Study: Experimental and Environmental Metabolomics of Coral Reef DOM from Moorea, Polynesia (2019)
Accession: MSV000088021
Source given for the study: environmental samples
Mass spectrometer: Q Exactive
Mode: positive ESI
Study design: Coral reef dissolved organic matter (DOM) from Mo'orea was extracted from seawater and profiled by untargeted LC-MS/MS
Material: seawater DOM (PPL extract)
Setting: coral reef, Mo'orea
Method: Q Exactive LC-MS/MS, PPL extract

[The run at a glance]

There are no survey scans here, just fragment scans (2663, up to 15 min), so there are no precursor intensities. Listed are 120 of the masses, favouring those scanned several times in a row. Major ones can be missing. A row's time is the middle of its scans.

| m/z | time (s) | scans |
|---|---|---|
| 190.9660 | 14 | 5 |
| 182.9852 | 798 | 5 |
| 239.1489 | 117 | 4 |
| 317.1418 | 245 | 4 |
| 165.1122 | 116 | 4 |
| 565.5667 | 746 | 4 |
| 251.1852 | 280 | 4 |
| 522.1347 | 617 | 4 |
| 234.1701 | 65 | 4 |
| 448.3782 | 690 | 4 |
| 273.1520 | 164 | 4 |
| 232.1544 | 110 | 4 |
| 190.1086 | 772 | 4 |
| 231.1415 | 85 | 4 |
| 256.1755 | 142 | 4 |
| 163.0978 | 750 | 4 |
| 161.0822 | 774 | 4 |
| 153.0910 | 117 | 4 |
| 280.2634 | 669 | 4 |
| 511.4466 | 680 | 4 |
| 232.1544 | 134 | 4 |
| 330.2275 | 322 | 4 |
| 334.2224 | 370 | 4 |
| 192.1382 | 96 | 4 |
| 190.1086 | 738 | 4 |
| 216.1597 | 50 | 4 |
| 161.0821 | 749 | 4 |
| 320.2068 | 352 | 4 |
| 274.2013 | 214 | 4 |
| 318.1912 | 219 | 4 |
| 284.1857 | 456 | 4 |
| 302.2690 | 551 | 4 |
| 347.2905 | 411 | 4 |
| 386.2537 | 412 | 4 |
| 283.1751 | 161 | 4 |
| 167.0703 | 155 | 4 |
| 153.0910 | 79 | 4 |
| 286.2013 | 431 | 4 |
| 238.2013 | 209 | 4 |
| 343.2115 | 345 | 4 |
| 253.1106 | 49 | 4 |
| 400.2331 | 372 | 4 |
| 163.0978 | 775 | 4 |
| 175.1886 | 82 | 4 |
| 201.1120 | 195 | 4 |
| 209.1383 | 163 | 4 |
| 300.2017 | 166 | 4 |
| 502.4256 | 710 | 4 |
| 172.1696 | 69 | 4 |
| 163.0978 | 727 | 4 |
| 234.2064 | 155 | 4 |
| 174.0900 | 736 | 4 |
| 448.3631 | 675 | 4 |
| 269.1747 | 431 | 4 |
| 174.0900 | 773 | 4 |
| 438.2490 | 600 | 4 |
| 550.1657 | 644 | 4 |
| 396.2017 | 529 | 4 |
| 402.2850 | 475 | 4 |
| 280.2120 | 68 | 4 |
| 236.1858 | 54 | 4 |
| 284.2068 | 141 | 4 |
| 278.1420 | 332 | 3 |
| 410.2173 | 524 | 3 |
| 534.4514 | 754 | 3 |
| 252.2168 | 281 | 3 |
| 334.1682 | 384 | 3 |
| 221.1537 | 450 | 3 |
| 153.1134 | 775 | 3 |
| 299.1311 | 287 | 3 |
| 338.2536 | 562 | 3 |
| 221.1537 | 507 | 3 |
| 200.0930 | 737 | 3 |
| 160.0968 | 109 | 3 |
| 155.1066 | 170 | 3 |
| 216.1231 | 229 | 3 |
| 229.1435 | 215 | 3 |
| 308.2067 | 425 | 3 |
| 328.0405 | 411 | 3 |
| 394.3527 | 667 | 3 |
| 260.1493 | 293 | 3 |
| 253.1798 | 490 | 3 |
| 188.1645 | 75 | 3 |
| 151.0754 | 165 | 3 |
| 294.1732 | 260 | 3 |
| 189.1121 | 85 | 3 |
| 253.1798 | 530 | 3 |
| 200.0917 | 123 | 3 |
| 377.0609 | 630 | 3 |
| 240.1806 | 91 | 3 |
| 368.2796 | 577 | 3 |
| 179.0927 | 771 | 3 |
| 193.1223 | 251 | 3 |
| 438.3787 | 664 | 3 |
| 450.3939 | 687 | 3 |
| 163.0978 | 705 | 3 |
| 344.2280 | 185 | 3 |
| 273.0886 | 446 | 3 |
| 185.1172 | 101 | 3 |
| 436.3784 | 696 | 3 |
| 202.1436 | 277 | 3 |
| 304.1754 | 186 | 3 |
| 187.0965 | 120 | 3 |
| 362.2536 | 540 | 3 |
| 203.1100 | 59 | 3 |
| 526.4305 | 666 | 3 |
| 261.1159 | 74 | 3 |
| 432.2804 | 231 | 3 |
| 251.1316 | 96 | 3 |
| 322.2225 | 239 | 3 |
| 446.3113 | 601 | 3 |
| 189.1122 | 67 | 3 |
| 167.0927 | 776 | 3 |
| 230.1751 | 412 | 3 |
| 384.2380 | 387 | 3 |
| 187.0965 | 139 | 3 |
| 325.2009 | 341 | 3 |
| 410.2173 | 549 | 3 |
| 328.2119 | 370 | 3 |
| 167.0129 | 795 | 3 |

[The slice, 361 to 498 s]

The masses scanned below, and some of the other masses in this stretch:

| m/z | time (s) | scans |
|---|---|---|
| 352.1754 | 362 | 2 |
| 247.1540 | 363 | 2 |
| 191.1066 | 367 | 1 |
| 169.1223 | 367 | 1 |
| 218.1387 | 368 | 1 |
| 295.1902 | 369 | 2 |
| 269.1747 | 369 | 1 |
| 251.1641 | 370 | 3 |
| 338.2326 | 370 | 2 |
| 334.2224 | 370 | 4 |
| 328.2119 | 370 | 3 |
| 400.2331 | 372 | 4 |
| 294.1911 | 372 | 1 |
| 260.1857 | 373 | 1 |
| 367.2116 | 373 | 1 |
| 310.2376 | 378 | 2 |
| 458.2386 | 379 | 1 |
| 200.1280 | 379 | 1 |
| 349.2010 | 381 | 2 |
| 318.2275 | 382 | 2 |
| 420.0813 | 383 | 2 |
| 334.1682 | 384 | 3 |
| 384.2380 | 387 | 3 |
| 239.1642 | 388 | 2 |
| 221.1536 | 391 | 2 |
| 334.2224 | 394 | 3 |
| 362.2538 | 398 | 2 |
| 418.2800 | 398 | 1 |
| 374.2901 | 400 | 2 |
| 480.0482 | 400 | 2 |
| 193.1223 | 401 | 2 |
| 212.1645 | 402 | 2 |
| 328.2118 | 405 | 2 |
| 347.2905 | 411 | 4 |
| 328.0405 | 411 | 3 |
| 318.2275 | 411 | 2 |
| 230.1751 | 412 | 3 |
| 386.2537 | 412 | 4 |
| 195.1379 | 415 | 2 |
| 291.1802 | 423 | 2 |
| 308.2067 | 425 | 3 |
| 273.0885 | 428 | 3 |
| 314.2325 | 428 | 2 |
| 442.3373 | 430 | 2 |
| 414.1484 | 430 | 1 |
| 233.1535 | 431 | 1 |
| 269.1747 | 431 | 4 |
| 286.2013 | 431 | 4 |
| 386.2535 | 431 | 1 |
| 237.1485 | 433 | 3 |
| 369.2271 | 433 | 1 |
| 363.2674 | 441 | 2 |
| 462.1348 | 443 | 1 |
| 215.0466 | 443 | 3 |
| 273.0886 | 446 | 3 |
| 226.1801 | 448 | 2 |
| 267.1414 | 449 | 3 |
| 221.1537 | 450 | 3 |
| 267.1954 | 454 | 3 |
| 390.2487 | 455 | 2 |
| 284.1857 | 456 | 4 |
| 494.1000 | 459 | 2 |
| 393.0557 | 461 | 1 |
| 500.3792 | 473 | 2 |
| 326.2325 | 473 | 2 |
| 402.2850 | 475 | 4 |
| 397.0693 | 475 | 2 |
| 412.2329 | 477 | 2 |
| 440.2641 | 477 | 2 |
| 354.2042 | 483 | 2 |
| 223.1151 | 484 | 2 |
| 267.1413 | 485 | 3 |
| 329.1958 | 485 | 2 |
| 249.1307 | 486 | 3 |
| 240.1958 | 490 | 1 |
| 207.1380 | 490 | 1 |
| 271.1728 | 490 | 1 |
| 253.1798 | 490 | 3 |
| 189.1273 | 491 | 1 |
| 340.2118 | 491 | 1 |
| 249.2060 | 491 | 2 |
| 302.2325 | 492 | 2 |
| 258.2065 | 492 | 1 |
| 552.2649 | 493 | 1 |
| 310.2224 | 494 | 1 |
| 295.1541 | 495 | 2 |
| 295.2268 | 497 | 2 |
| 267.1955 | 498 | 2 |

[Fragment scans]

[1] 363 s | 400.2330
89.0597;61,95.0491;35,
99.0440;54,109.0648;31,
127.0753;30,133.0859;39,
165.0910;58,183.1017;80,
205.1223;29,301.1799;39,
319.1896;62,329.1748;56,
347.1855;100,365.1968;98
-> Likely formula C20H30O7 ([M+NH4]+, ion C20H34NO7+). Confidence 0.97.
Peak assignments: 365.1968 = C20H29O6+ (loss of H2O + NH3); 347.1855 = C20H27O5+ (loss of 2 H2O + NH3); 329.1748 = C20H25O4+; 319.1896 = C19H27O4+; 301.1799 = C19H25O3+; 205.1223 = C13H17O2+ (loss of C7H17NO5); 183.1017 = C10H15O3+; 165.0910 = C10H13O2+; 127.0753 = C7H11O2+; 109.0648 = C7H9O+; 99.0440 = C5H7O2+; 95.0491 = C6H7O+; 89.0597 = C4H9O2+

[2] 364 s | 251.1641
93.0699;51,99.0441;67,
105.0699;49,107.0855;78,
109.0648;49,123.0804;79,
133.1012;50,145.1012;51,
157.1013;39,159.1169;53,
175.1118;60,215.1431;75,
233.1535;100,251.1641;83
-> Likely formula C15H22O3 ([M+H]+, ion C15H23O3+). Confidence 0.90.
Peak assignments: 251.1641 = C15H23O3+ (precursor); 233.1535 = C15H21O2+ (loss of H2O); 215.1431 = C15H19O+ (loss of 2 H2O); 175.1118 = C12H15O+ (loss of C3H8O2); 159.1169 = C12H15+ (loss of C3H8O3); 157.1013 = C12H13+; 145.1012 = C11H13+ (loss of C4H10O3); 109.0648 = C7H9O+ (loss of C8H14O2); 107.0855 = C8H11+ (loss of C7H12O3); 105.0699 = C8H9+ (loss of C7H14O3); 99.0441 = C5H7O2+ (loss of C10H16O); 93.0699 = C7H9+ (loss of C8H14O3)

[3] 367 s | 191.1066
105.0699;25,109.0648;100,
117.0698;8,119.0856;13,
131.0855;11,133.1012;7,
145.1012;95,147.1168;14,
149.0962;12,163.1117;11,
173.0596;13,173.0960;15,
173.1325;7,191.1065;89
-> Ion formula C12H15O2+; adduct and structure open. Confidence 1.00.
Peak assignments: 191.1065 = C12H15O2+ (precursor); 173.0960 = C12H13O+ (loss of H2O); 163.1117 = C11H15O+ (loss of CO); 149.0962 = C10H13O+ (loss of C2H2O); 147.1168 = C11H15+ (loss of CO2); 145.1012 = C11H13+ (loss of CH2O2); 131.0855 = C10H11+ (loss of C2H4O2); 119.0856 = C9H11+ (loss of C3H4O2); 117.0698 = C9H9+ (loss of C3H6O2); 109.0648 = C7H9O+ (loss of C5H6O); 105.0699 = C8H9+ (loss of C4H6O2)

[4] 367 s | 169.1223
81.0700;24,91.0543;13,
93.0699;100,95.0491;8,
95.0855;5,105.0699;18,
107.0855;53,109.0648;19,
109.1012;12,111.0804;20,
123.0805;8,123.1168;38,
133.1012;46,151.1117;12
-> Ion formula C10H17O2+; adduct and structure open. Confidence 1.00.
Peak assignments: 151.1117 = C10H15O+ (loss of H2O); 123.1168 = C9H15+ (loss of CH2O2); 111.0804 = C7H11O+ (loss of C3H6O); 109.1012 = C8H13+ (loss of C2H4O2); 109.0648 = C7H9O+ (loss of C3H8O); 107.0855 = C8H11+ (loss of C2H6O2); 105.0699 = C8H9+; 95.0855 = C7H11+ (loss of C3H6O2); 95.0491 = C6H7O+ (loss of C4H10O); 93.0699 = C7H9+ (loss of C3H8O2); 91.0543 = C7H7+; 81.0700 = C6H9+ (loss of C4H8O2)

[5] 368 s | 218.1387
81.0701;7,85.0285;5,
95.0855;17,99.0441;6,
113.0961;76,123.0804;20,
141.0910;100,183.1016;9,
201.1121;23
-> Ion formula C10H20NO4+; adduct and structure open. Confidence 1.00.
Peak assignments: 201.1121 = C10H17O4+ (loss of NH3); 183.1016 = C10H15O3+ (loss of H2O + NH3); 141.0910 = C8H13O2+ (loss of C2H7NO2); 113.0961 = C7H13O+ (loss of C3H7NO3); 99.0441 = C5H7O2+ (loss of C5H13NO2); 95.0855 = C7H11+ (loss of C3H9NO4); 85.0285 = C4H5O2+ (loss of C6H15NO2); 81.0701 = C6H9+ (loss of C4H11NO4)

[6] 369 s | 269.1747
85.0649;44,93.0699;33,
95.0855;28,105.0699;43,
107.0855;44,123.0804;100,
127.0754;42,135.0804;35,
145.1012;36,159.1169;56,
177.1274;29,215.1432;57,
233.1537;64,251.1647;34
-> Ion formula C15H25O4+; adduct and structure open. Confidence 0.99.
Peak assignments: 251.1647 = C15H23O3+ (loss of H2O); 233.1537 = C15H21O2+ (loss of 2 H2O); 215.1432 = C15H19O+ (loss of 3 H2O); 177.1274 = C12H17O+ (loss of C3H8O3); 159.1169 = C12H15+; 145.1012 = C11H13+; 135.0804 = C9H11O+ (loss of C6H14O3); 127.0754 = C7H11O2+ (loss of C8H14O2); 107.0855 = C8H11+ (loss of C7H14O4); 105.0699 = C8H9+ (loss of C7H16O4); 95.0855 = C7H11+ (loss of C8H14O4); 93.0699 = C7H9+ (loss of C8H16O4); 85.0649 = C5H9O+ (loss of C10H16O3)

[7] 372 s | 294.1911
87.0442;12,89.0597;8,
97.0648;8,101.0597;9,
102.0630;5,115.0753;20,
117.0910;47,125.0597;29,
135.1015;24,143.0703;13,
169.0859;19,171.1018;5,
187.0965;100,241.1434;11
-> Tentative composition C13H28NO6+. Confidence 0.54.
Peak assignments: 241.1434 = C13H21O4+ (loss of 2 H2O + NH3); 143.0703 = C7H11O3+; 135.1015 = C6H15O3+ (loss of C7H13NO3); 125.0597 = C7H9O2+; 117.0910 = C6H13O2+ (loss of C7H15NO4); 115.0753 = C6H11O2+ (loss of C7H17NO4); 101.0597 = C5H9O2+ (loss of C8H19NO4); 97.0648 = C6H9O+; 89.0597 = C4H9O2+; 87.0442 = C4H7O2+

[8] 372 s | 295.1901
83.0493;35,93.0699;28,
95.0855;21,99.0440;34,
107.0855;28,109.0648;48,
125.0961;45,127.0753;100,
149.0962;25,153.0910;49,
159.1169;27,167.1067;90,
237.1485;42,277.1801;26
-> Likely formula C17H26O4 ([M+H]+, ion C17H27O4+). Confidence 0.83.
Peak assignments: 277.1801 = C17H25O3+ (loss of H2O); 237.1485 = C14H21O3+ (loss of C3H6O); 167.1067 = C10H15O2+ (loss of C7H12O2); 159.1169 = C12H15+ (loss of C5H12O4); 153.0910 = C9H13O2+ (loss of C8H14O2); 149.0962 = C10H13O+ (loss of C7H14O3); 127.0753 = C7H11O2+ (loss of C10H16O2); 125.0961 = C8H13O+ (loss of C9H14O3); 109.0648 = C7H9O+ (loss of C10H18O3); 107.0855 = C8H11+ (loss of C9H16O4); 99.0440 = C5H7O2+ (loss of C12H20O2); 95.0855 = C7H11+; 93.0699 = C7H9+; 83.0493 = C5H7O+

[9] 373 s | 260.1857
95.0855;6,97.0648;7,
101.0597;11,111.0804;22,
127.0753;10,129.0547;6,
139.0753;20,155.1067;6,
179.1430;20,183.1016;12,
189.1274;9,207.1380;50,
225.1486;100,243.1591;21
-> Likely formula C13H22O4 ([M+NH4]+, ion C13H26NO4+). Confidence 0.99.
Peak assignments: 243.1591 = C13H23O4+ (loss of NH3); 225.1486 = C13H21O3+ (loss of H2O + NH3); 207.1380 = C13H19O2+ (loss of 2 H2O + NH3); 189.1274 = C13H17O+; 183.1016 = C10H15O3+; 179.1430 = C12H19O+; 155.1067 = C9H15O2+ (loss of C4H11NO2); 139.0753 = C8H11O2+; 129.0547 = C6H9O3+ (loss of C7H17NO); 127.0753 = C7H11O2+ (loss of C6H15NO2); 111.0804 = C7H11O+ (loss of C6H15NO3); 101.0597 = C5H9O2+ (loss of C8H17NO2); 97.0648 = C6H9O+ (loss of C7H17NO3); 95.0855 = C7H11+ (loss of C6H15NO4)

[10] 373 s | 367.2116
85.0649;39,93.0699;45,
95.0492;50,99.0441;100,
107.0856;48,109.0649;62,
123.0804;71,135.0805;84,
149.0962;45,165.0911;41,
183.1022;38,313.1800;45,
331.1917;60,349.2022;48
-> Ion formula C20H31O6+; adduct and structure open. Confidence 0.97.
Peak assignments: 313.1800 = C20H25O3+ (loss of 3 H2O); 183.1022 = C10H15O3+ (loss of C10H16O3); 165.0911 = C10H13O2+; 149.0962 = C10H13O+; 135.0805 = C9H11O+; 109.0649 = C7H9O+; 107.0856 = C8H11+; 99.0441 = C5H7O2+; 95.0492 = C6H7O+; 93.0699 = C7H9+; 85.0649 = C5H9O+

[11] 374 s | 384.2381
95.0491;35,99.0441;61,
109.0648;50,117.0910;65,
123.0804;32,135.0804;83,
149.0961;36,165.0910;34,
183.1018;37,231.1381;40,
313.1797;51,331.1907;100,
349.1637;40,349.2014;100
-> Likely formula C20H30O6 ([M+NH4]+, ion C20H34NO6+). Confidence 0.92.
Peak assignments: 349.2014 = C20H29O5+ (loss of H2O + NH3); 331.1907 = C20H27O4+ (loss of 2 H2O + NH3); 313.1797 = C20H25O3+; 183.1018 = C10H15O3+; 165.0910 = C10H13O2+; 149.0961 = C10H13O+; 135.0804 = C9H11O+; 117.0910 = C6H13O2+; 109.0648 = C7H9O+; 99.0441 = C5H7O2+; 95.0491 = C6H7O+

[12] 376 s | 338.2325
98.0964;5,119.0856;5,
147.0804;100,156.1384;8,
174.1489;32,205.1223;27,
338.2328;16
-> Ion formula C19H32NO4+; adduct and structure open. Confidence 0.98. Likely class: Benzene and substituted derivatives.
Peak assignments: 338.2328 = C19H32NO4+ (precursor); 205.1223 = C13H17O2+ (loss of C6H15NO2); 174.1489 = C9H20NO2+ (loss of C10H12O2); 156.1384 = C9H18NO+ (loss of C10H14O3); 147.0804 = C10H11O+ (loss of C9H21NO3); 119.0856 = C9H11+; 98.0964 = C6H12N+

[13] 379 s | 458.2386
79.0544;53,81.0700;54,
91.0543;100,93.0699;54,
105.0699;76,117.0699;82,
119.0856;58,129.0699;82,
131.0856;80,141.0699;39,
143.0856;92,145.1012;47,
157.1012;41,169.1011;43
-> Tentative composition C22H36NO9+. Confidence 0.81.
Peak assignments: 169.1011 = C13H13+; 157.1012 = C12H13+; 145.1012 = C11H13+; 143.0856 = C11H11+; 141.0699 = C11H9+; 131.0856 = C10H11+; 129.0699 = C10H9+; 119.0856 = C9H11+; 117.0699 = C9H9+; 105.0699 = C8H9+; 93.0699 = C7H9+; 91.0543 = C7H7+; 81.0700 = C6H9+; 79.0544 = C6H7+

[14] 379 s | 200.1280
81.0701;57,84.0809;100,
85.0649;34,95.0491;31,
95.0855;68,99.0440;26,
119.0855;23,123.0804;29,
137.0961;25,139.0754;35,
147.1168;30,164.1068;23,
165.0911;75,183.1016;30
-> Ion formula C10H18NO3+; adduct and structure open. Confidence 0.96.
Peak assignments: 183.1016 = C10H15O3+ (loss of NH3); 165.0911 = C10H13O2+ (loss of H2O + NH3); 164.1068 = C10H14NO+ (loss of 2 H2O); 139.0754 = C8H11O2+ (loss of C2H7NO); 137.0961 = C9H13O+ (loss of CH5NO2); 119.0855 = C9H11+; 99.0440 = C5H7O2+ (loss of C5H11NO); 95.0855 = C7H11+ (loss of C3H7NO3); 95.0491 = C6H7O+ (loss of C4H11NO2); 85.0649 = C5H9O+ (loss of C5H9NO2); 84.0809 = C5H10N+ (loss of C5H8O3); 81.0701 = C6H9+ (loss of C4H9NO3)

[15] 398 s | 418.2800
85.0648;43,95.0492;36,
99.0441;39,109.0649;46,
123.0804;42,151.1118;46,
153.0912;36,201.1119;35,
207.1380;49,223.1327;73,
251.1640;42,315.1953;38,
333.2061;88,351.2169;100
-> Tentative composition C21H40NO7+. Confidence 0.59.
Peak assignments: 351.2169 = C20H31O5+; 333.2061 = C20H29O4+; 315.1953 = C20H27O3+; 223.1327 = C13H19O3+; 207.1380 = C13H19O2+; 201.1119 = C10H17O4+; 153.0912 = C9H13O2+; 151.1118 = C10H15O+; 109.0649 = C7H9O+; 99.0441 = C5H7O2+; 95.0492 = C6H7O+; 85.0648 = C5H9O+

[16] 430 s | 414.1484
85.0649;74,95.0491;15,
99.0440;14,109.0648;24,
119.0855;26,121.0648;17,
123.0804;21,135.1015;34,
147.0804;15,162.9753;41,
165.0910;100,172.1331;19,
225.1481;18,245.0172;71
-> Fragments with one fitting formula: 172.1331 C9H18NO2+, 165.0910 C10H13O2+, 135.1015 C6H15O3+, 121.0648 C8H9O+, 119.0855 C9H11+, 109.0648 C7H9O+, 99.0440 C5H7O2+, 95.0491 C6H7O+, 85.0649 C5H9O+. Formula: undetermined. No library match.

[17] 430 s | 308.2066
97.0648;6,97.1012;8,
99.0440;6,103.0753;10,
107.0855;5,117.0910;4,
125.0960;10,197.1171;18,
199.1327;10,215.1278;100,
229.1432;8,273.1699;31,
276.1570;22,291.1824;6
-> Likely formula C14H26O6 ([M+NH4]+, ion C14H30NO6+). Confidence 0.99.
Peak assignments: 273.1699 = C14H25O5+ (loss of H2O + NH3); 229.1432 = C12H21O4+; 215.1278 = C11H19O4+; 199.1327 = C11H19O3+; 197.1171 = C11H17O3+; 125.0960 = C8H13O+; 117.0910 = C6H13O2+ (loss of C8H17NO4); 107.0855 = C8H11+; 103.0753 = C5H11O2+; 99.0440 = C5H7O2+; 97.1012 = C7H13+; 97.0648 = C6H9O+

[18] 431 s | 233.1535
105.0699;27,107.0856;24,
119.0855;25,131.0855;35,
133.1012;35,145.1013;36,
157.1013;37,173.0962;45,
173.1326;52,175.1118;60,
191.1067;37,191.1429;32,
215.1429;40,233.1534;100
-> Ion formula C15H21O2+; adduct and structure open. Confidence 1.00.
Peak assignments: 233.1534 = C15H21O2+ (precursor); 215.1429 = C15H19O+ (loss of H2O); 191.1429 = C13H19O+ (loss of C2H2O); 191.1067 = C12H15O2+ (loss of C3H6); 175.1118 = C12H15O+ (loss of C3H6O); 173.1326 = C13H17+ (loss of C2H4O2); 173.0962 = C12H13O+ (loss of C3H8O); 157.1013 = C12H13+ (loss of C3H8O2); 145.1013 = C11H13+ (loss of C4H8O2); 131.0855 = C10H11+ (loss of C5H10O2); 119.0855 = C9H11+ (loss of C6H10O2); 107.0856 = C8H11+ (loss of C7H10O2); 105.0699 = C8H9+ (loss of C7H12O2)

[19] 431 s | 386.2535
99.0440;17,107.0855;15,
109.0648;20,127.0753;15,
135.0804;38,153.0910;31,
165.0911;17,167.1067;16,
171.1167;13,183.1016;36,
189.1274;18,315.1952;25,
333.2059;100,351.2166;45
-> Likely formula C20H32O6 ([M+NH4]+, ion C20H36NO6+). Confidence 0.98.
Peak assignments: 351.2166 = C20H31O5+ (loss of H2O + NH3); 333.2059 = C20H29O4+ (loss of 2 H2O + NH3); 315.1952 = C20H27O3+; 189.1274 = C13H17O+; 183.1016 = C10H15O3+; 171.1167 = C13H15+; 167.1067 = C10H15O2+; 165.0911 = C10H13O2+; 153.0910 = C9H13O2+; 135.0804 = C9H11O+; 127.0753 = C7H11O2+; 109.0648 = C7H9O+; 107.0855 = C8H11+; 99.0440 = C5H7O2+

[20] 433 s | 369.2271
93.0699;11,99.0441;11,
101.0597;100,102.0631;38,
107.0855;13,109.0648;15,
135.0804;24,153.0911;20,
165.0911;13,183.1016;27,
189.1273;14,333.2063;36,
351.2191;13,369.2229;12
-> Appears at about the same time as scan 19, and together they fit one molecule, C20H32O6, as [M+NH4]+ there and [M+H]+ here. So this ion is probably C20H33O6+.
Peak assignments: 369.2229 = C20H33O6+ (precursor); 333.2063 = C20H29O4+ (loss of 2 H2O); 189.1273 = C13H17O+ (loss of C7H16O5); 183.1016 = C10H15O3+ (loss of C10H18O3); 165.0911 = C10H13O2+; 153.0911 = C9H13O2+; 135.0804 = C9H11O+; 109.0648 = C7H9O+; 107.0855 = C8H11+; 101.0597 = C5H9O2+; 99.0441 = C5H7O2+; 93.0699 = C7H9+

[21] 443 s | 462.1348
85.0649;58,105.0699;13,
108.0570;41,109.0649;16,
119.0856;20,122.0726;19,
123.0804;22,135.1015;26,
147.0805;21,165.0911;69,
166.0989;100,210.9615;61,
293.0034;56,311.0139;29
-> Fragments with one fitting formula: 165.0911 C10H13O2+, 135.1015 C6H15O3+, 119.0856 C9H11+, 109.0649 C7H9O+, 105.0699 C8H9+, 85.0649 C5H9O+. Formula: undetermined. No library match.

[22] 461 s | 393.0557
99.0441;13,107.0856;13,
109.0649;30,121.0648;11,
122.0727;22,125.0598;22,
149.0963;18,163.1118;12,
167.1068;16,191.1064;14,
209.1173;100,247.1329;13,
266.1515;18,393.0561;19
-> Fragments with one fitting formula: 167.1068 C10H15O2+, 163.1118 C11H15O+, 149.0963 C10H13O+, 125.0598 C7H9O2+, 121.0648 C8H9O+, 109.0649 C7H9O+, 107.0856 C8H11+, 99.0441 C5H7O2+. Candidate ion formulas, none certain: C16H18BrN4O3+ 0.37; C19H18ClO5S+ 0.13. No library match.

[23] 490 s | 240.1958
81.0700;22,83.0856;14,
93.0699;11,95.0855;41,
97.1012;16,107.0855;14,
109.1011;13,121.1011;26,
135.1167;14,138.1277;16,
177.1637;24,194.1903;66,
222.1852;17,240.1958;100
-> Ion formula C14H26NO2+; adduct and structure open. Confidence 1.00.
Peak assignments: 240.1958 = C14H26NO2+ (precursor); 222.1852 = C14H24NO+ (loss of H2O); 194.1903 = C13H24N+ (loss of CH2O2); 177.1637 = C13H21+ (loss of CH5NO2); 138.1277 = C9H16N+ (loss of C5H10O2); 135.1167 = C10H15+ (loss of C4H11NO2); 109.1011 = C8H13+ (loss of C6H13NO2); 107.0855 = C8H11+ (loss of C6H15NO2); 97.1012 = C7H13+ (loss of C7H13NO2); 95.0855 = C7H11+ (loss of C7H15NO2); 93.0699 = C7H9+ (loss of C7H17NO2); 83.0856 = C6H11+ (loss of C8H15NO2); 81.0700 = C6H9+ (loss of C8H17NO2)

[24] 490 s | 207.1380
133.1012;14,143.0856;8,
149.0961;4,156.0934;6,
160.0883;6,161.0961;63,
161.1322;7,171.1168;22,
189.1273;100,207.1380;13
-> Ion formula C13H19O2+; adduct and structure open. Confidence 1.00.
Peak assignments: 207.1380 = C13H19O2+ (precursor); 189.1273 = C13H17O+ (loss of H2O); 171.1168 = C13H15+ (loss of 2 H2O); 161.1322 = C12H17+ (loss of CH2O2); 161.0961 = C11H13O+ (loss of C2H6O); 149.0961 = C10H13O+ (loss of C3H6O); 143.0856 = C11H11+

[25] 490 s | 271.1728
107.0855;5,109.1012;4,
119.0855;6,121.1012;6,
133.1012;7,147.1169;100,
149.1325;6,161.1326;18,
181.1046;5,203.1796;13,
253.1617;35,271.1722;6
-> Ion formula C15H27O2S+; adduct and structure open. Confidence 0.91.
Peak assignments: 271.1722 = C15H27O2S+ (precursor); 253.1617 = C15H25OS+ (loss of H2O); 203.1796 = C15H23+; 181.1046 = C11H17S+ (loss of C4H10O2); 161.1326 = C12H17+; 149.1325 = C11H17+ (loss of C4H10O2S); 147.1169 = C11H15+; 119.0855 = C9H11+; 109.1012 = C8H13+ (loss of C7H14O2S); 107.0855 = C8H11+ (loss of C7H16O2S)

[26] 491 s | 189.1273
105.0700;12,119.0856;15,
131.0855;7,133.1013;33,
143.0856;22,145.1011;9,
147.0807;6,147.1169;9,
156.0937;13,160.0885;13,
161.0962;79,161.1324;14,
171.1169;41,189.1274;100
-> Ion formula C13H17O+; adduct and structure open. Confidence 1.00.
Peak assignments: 189.1274 = C13H17O+ (precursor); 171.1169 = C13H15+ (loss of H2O); 161.1324 = C12H17+ (loss of CO); 161.0962 = C11H13O+ (loss of C2H4); 160.0885 = C11H12O+•; 156.0937 = C12H12+•; 147.1169 = C11H15+ (loss of C2H2O); 147.0807 = C10H11O+ (loss of C3H6); 145.1011 = C11H13+ (loss of C2H4O); 143.0856 = C11H11+ (loss of C2H6O); 131.0855 = C10H11+ (loss of C3H6O); 119.0856 = C9H11+ (loss of C4H6O); 105.0700 = C8H9+ (loss of C5H8O)

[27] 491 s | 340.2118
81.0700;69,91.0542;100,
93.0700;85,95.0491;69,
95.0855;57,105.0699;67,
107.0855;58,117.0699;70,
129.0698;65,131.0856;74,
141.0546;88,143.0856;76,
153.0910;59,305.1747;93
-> Ion formula C18H30NO5+; adduct and structure open. Confidence 1.00.
Peak assignments: 305.1747 = C18H25O4+ (loss of H2O + NH3); 153.0910 = C9H13O2+ (loss of C9H17NO3); 143.0856 = C11H11+; 141.0546 = C7H9O3+ (loss of C11H21NO2); 131.0856 = C10H11+; 129.0698 = C10H9+; 117.0699 = C9H9+; 107.0855 = C8H11+; 105.0699 = C8H9+; 95.0855 = C7H11+; 95.0491 = C6H7O+; 93.0700 = C7H9+; 91.0542 = C7H7+; 81.0700 = C6H9+

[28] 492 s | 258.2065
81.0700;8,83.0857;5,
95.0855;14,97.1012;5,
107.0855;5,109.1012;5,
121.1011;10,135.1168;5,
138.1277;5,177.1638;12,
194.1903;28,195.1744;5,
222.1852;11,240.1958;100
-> Likely formula C14H27NO3 ([M+H]+, ion C14H28NO3+). Confidence 1.00.
Ranked candidates for C14H27NO3 [M+H]+: 14-amino-14-oxotetradecanoic acid, NC(=O)CCCCCCCCCCCCC(=O)O (in silico), p=12%; 14-amino-7-oxotetradecanoic acid, NCCCCCCCC(=O)CCCCCC(=O)O, p=6%; none of these, p=82%
Peak assignments: 240.1958 = C14H26NO2+ (loss of H2O); 222.1852 = C14H24NO+ (loss of 2 H2O); 195.1744 = C13H23O+ (loss of CH5NO2); 194.1903 = C13H24N+ (loss of CH2O2 + H2O); 177.1638 = C13H21+; 138.1277 = C9H16N+ (loss of C5H12O3); 135.1168 = C10H15+; 109.1012 = C8H13+ (loss of C6H15NO3); 107.0855 = C8H11+; 97.1012 = C7H13+ (loss of C7H15NO3); 95.0855 = C7H11+ (loss of C7H17NO3); 83.0857 = C6H11+ (loss of C8H17NO3); 81.0700 = C6H9+ (loss of C8H19NO3)

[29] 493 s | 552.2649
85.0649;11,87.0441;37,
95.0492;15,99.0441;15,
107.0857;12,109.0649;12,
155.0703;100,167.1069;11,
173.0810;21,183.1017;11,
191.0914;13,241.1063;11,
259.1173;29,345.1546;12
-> Likely formula C24H38O13 ([M+NH4]+, ion C24H42NO13+). Confidence 0.96.
Ranked candidates for C24H38O13 [M+NH4]+: CC(O)CC(=O)OC(C)CC(=O)OC(C)CC(=O)OC(C)CC(=O)OC(C)CC(=O)OC(C)CC(=O)O, p=50%; none of these, p=50%
Peak assignments: 345.1546 = C16H25O8+; 259.1173 = C12H19O6+; 241.1063 = C12H17O5+; 191.0914 = C8H15O5+; 183.1017 = C10H15O3+; 173.0810 = C8H13O4+; 167.1069 = C10H15O2+; 155.0703 = C8H11O3+; 109.0649 = C7H9O+; 107.0857 = C8H11+; 99.0441 = C5H7O2+; 95.0492 = C6H7O+; 87.0441 = C4H7O2+; 85.0649 = C5H9O+

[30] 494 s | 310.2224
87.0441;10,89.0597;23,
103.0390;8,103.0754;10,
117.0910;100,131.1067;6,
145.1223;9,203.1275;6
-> Likely formula C14H28O6 ([M+NH4]+, ion C14H32NO6+). Confidence 0.94.
Ranked candidates for C14H28O6 [M+NH4]+: CCCCOCCOCCOCC(=O)OCCOCC (in silico), p=8%; ethyl 2-[2-[2-(2-butoxyethoxy)ethoxy]ethoxy]acetate, CCCCOCCOCCOCCOCC(=O)OCC, p=5%; none of these, p=87%
Peak assignments: 145.1223 = C8H17O2+ (loss of C6H15NO4); 131.1067 = C7H15O2+ (loss of C7H17NO4); 117.0910 = C6H13O2+ (loss of C8H19NO4); 103.0754 = C5H11O2+; 103.0390 = C4H7O3+; 89.0597 = C4H9O2+; 87.0441 = C4H7O2+

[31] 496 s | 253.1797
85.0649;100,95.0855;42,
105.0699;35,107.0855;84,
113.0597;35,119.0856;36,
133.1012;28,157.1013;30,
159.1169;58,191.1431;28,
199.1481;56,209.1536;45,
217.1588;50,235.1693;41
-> Ion formula C15H25O3+; adduct and structure open. Confidence 1.00.
Peak assignments: 235.1693 = C15H23O2+ (loss of H2O); 217.1588 = C15H21O+ (loss of 2 H2O); 209.1536 = C13H21O2+ (loss of C2H4O); 199.1481 = C15H19+ (loss of 3 H2O); 191.1431 = C13H19O+ (loss of C2H6O2); 159.1169 = C12H15+; 157.1013 = C12H13+; 119.0856 = C9H11+ (loss of C6H14O3); 113.0597 = C6H9O2+ (loss of C9H16O); 107.0855 = C8H11+ (loss of C7H14O3); 105.0699 = C8H9+ (loss of C7H16O3); 95.0855 = C7H11+ (loss of C8H14O3); 85.0649 = C5H9O+ (loss of C10H16O2)

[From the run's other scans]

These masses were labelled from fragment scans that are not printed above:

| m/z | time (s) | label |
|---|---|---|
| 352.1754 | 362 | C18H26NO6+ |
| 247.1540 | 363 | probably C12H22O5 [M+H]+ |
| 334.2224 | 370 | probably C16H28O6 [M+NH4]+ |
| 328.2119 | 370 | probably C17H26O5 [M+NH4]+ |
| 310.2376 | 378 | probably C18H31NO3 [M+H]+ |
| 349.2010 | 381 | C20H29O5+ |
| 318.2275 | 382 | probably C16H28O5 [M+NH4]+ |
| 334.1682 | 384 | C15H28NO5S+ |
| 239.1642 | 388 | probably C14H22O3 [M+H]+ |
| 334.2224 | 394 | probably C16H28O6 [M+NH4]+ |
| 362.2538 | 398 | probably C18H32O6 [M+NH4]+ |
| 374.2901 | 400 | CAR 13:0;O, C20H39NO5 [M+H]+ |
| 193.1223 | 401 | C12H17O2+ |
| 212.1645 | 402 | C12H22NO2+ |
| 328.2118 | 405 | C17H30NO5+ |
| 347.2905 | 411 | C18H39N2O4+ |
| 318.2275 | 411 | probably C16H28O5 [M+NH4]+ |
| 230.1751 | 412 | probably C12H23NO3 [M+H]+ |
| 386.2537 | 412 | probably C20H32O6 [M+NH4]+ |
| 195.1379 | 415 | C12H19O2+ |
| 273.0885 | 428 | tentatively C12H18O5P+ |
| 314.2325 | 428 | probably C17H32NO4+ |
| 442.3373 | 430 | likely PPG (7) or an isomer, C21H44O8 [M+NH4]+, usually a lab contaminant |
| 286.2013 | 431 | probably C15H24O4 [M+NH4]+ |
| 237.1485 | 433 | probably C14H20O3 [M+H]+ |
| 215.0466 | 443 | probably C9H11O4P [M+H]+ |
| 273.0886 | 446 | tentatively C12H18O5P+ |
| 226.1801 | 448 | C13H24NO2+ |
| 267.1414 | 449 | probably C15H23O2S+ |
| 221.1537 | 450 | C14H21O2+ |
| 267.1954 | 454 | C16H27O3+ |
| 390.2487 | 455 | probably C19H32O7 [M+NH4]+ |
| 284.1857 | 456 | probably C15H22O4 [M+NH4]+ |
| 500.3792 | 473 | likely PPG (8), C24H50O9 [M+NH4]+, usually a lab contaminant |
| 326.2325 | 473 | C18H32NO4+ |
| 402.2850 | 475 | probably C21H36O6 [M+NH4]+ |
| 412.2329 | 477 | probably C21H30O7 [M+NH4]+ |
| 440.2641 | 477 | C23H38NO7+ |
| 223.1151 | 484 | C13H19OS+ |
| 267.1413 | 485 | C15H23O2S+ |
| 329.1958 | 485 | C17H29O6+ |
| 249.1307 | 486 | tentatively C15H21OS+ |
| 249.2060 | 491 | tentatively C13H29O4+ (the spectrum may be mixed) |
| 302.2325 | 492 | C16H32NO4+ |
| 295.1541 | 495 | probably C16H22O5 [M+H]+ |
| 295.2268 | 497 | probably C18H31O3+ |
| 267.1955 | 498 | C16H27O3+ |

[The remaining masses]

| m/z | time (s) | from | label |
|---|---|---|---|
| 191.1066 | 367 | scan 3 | C12H15O2+ |
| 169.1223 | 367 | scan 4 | C10H17O2+ |
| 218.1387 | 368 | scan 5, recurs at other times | C10H20NO4+ (perhaps background, or a peak's tail) |
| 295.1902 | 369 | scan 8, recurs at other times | probably C17H26O4 [M+H]+ (perhaps background, or a peak's tail) |
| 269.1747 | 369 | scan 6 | C15H25O4+ |
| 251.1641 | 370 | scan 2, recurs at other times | probably C15H22O3 [M+H]+ (perhaps background, or a peak's tail) |
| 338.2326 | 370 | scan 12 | C19H32NO4+ |
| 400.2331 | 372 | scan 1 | probably C20H30O7 [M+NH4]+ |
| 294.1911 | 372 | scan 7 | tentatively C13H28NO6+ |
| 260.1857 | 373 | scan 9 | probably C13H22O4 [M+NH4]+ |
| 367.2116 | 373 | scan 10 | C20H31O6+ |
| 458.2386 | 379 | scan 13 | tentatively C22H36NO9+ |
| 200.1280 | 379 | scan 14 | C10H18NO3+ |
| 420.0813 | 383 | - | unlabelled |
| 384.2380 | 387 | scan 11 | probably C20H30O6 [M+NH4]+ |
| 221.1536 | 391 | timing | probably [M+H-H2O]+ of the molecule that gives 239.1642 (C14H22O3) |
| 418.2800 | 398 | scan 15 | tentatively C21H40NO7+ |
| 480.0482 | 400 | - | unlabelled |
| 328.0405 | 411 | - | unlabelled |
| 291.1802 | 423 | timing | probably [M+H]+ of the molecule that gives 308.2067 (C14H26O6) |
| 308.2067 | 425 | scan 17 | probably C14H26O6 [M+NH4]+ |
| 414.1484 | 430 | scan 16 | unlabelled |
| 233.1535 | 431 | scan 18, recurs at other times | C15H21O2+ (perhaps background, or a peak's tail) |
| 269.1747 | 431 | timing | probably [M+H]+ of the molecule that gives 286.2013 (C15H24O4) |
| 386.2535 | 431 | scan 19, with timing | probably [M+NH4]+ of the molecule that gives 369.2271 (C20H32O6) |
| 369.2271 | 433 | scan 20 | probably C20H32O6 [M+H]+ |
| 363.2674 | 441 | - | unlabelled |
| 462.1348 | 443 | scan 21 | unlabelled |
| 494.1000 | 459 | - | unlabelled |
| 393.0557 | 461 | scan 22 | unlabelled |
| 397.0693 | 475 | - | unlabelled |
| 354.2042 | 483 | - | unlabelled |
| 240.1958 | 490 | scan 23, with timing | probably [M+H-H2O]+ of the molecule that gives 258.2065 (C14H27NO3) |
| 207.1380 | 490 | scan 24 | C13H19O2+ |
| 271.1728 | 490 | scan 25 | C15H27O2S+ |
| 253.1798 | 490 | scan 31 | C15H25O3+ |
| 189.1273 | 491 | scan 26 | C13H17O+ |
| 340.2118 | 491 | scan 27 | C18H30NO5+ |
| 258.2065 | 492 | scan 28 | probably C14H27NO3 [M+H]+ |
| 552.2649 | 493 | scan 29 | probably C24H38O13 [M+NH4]+ |
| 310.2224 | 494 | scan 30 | probably C14H28O6 [M+NH4]+ |

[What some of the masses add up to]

- At 388 s, 2 masses probably come from one molecule, C14H22O3: 239.1642 [M+H]+ and 221.1536 [M+H-H2O]+.
- At 425 s, 2 masses probably come from one molecule, C14H26O6: 308.2067 [M+NH4]+ and 291.1802 [M+H]+.
- At 431 s, 2 masses probably come from one molecule, C15H24O4: 286.2013 [M+NH4]+ and 269.1747 [M+H]+.
- At 433 s, 2 masses probably come from one molecule, C20H32O6: 369.2271 [M+H]+ and 386.2535 [M+NH4]+.
- At 492 s, 2 masses probably come from one molecule, C14H27NO3: 258.2065 [M+H]+ and 240.1958 [M+H-H2O]+.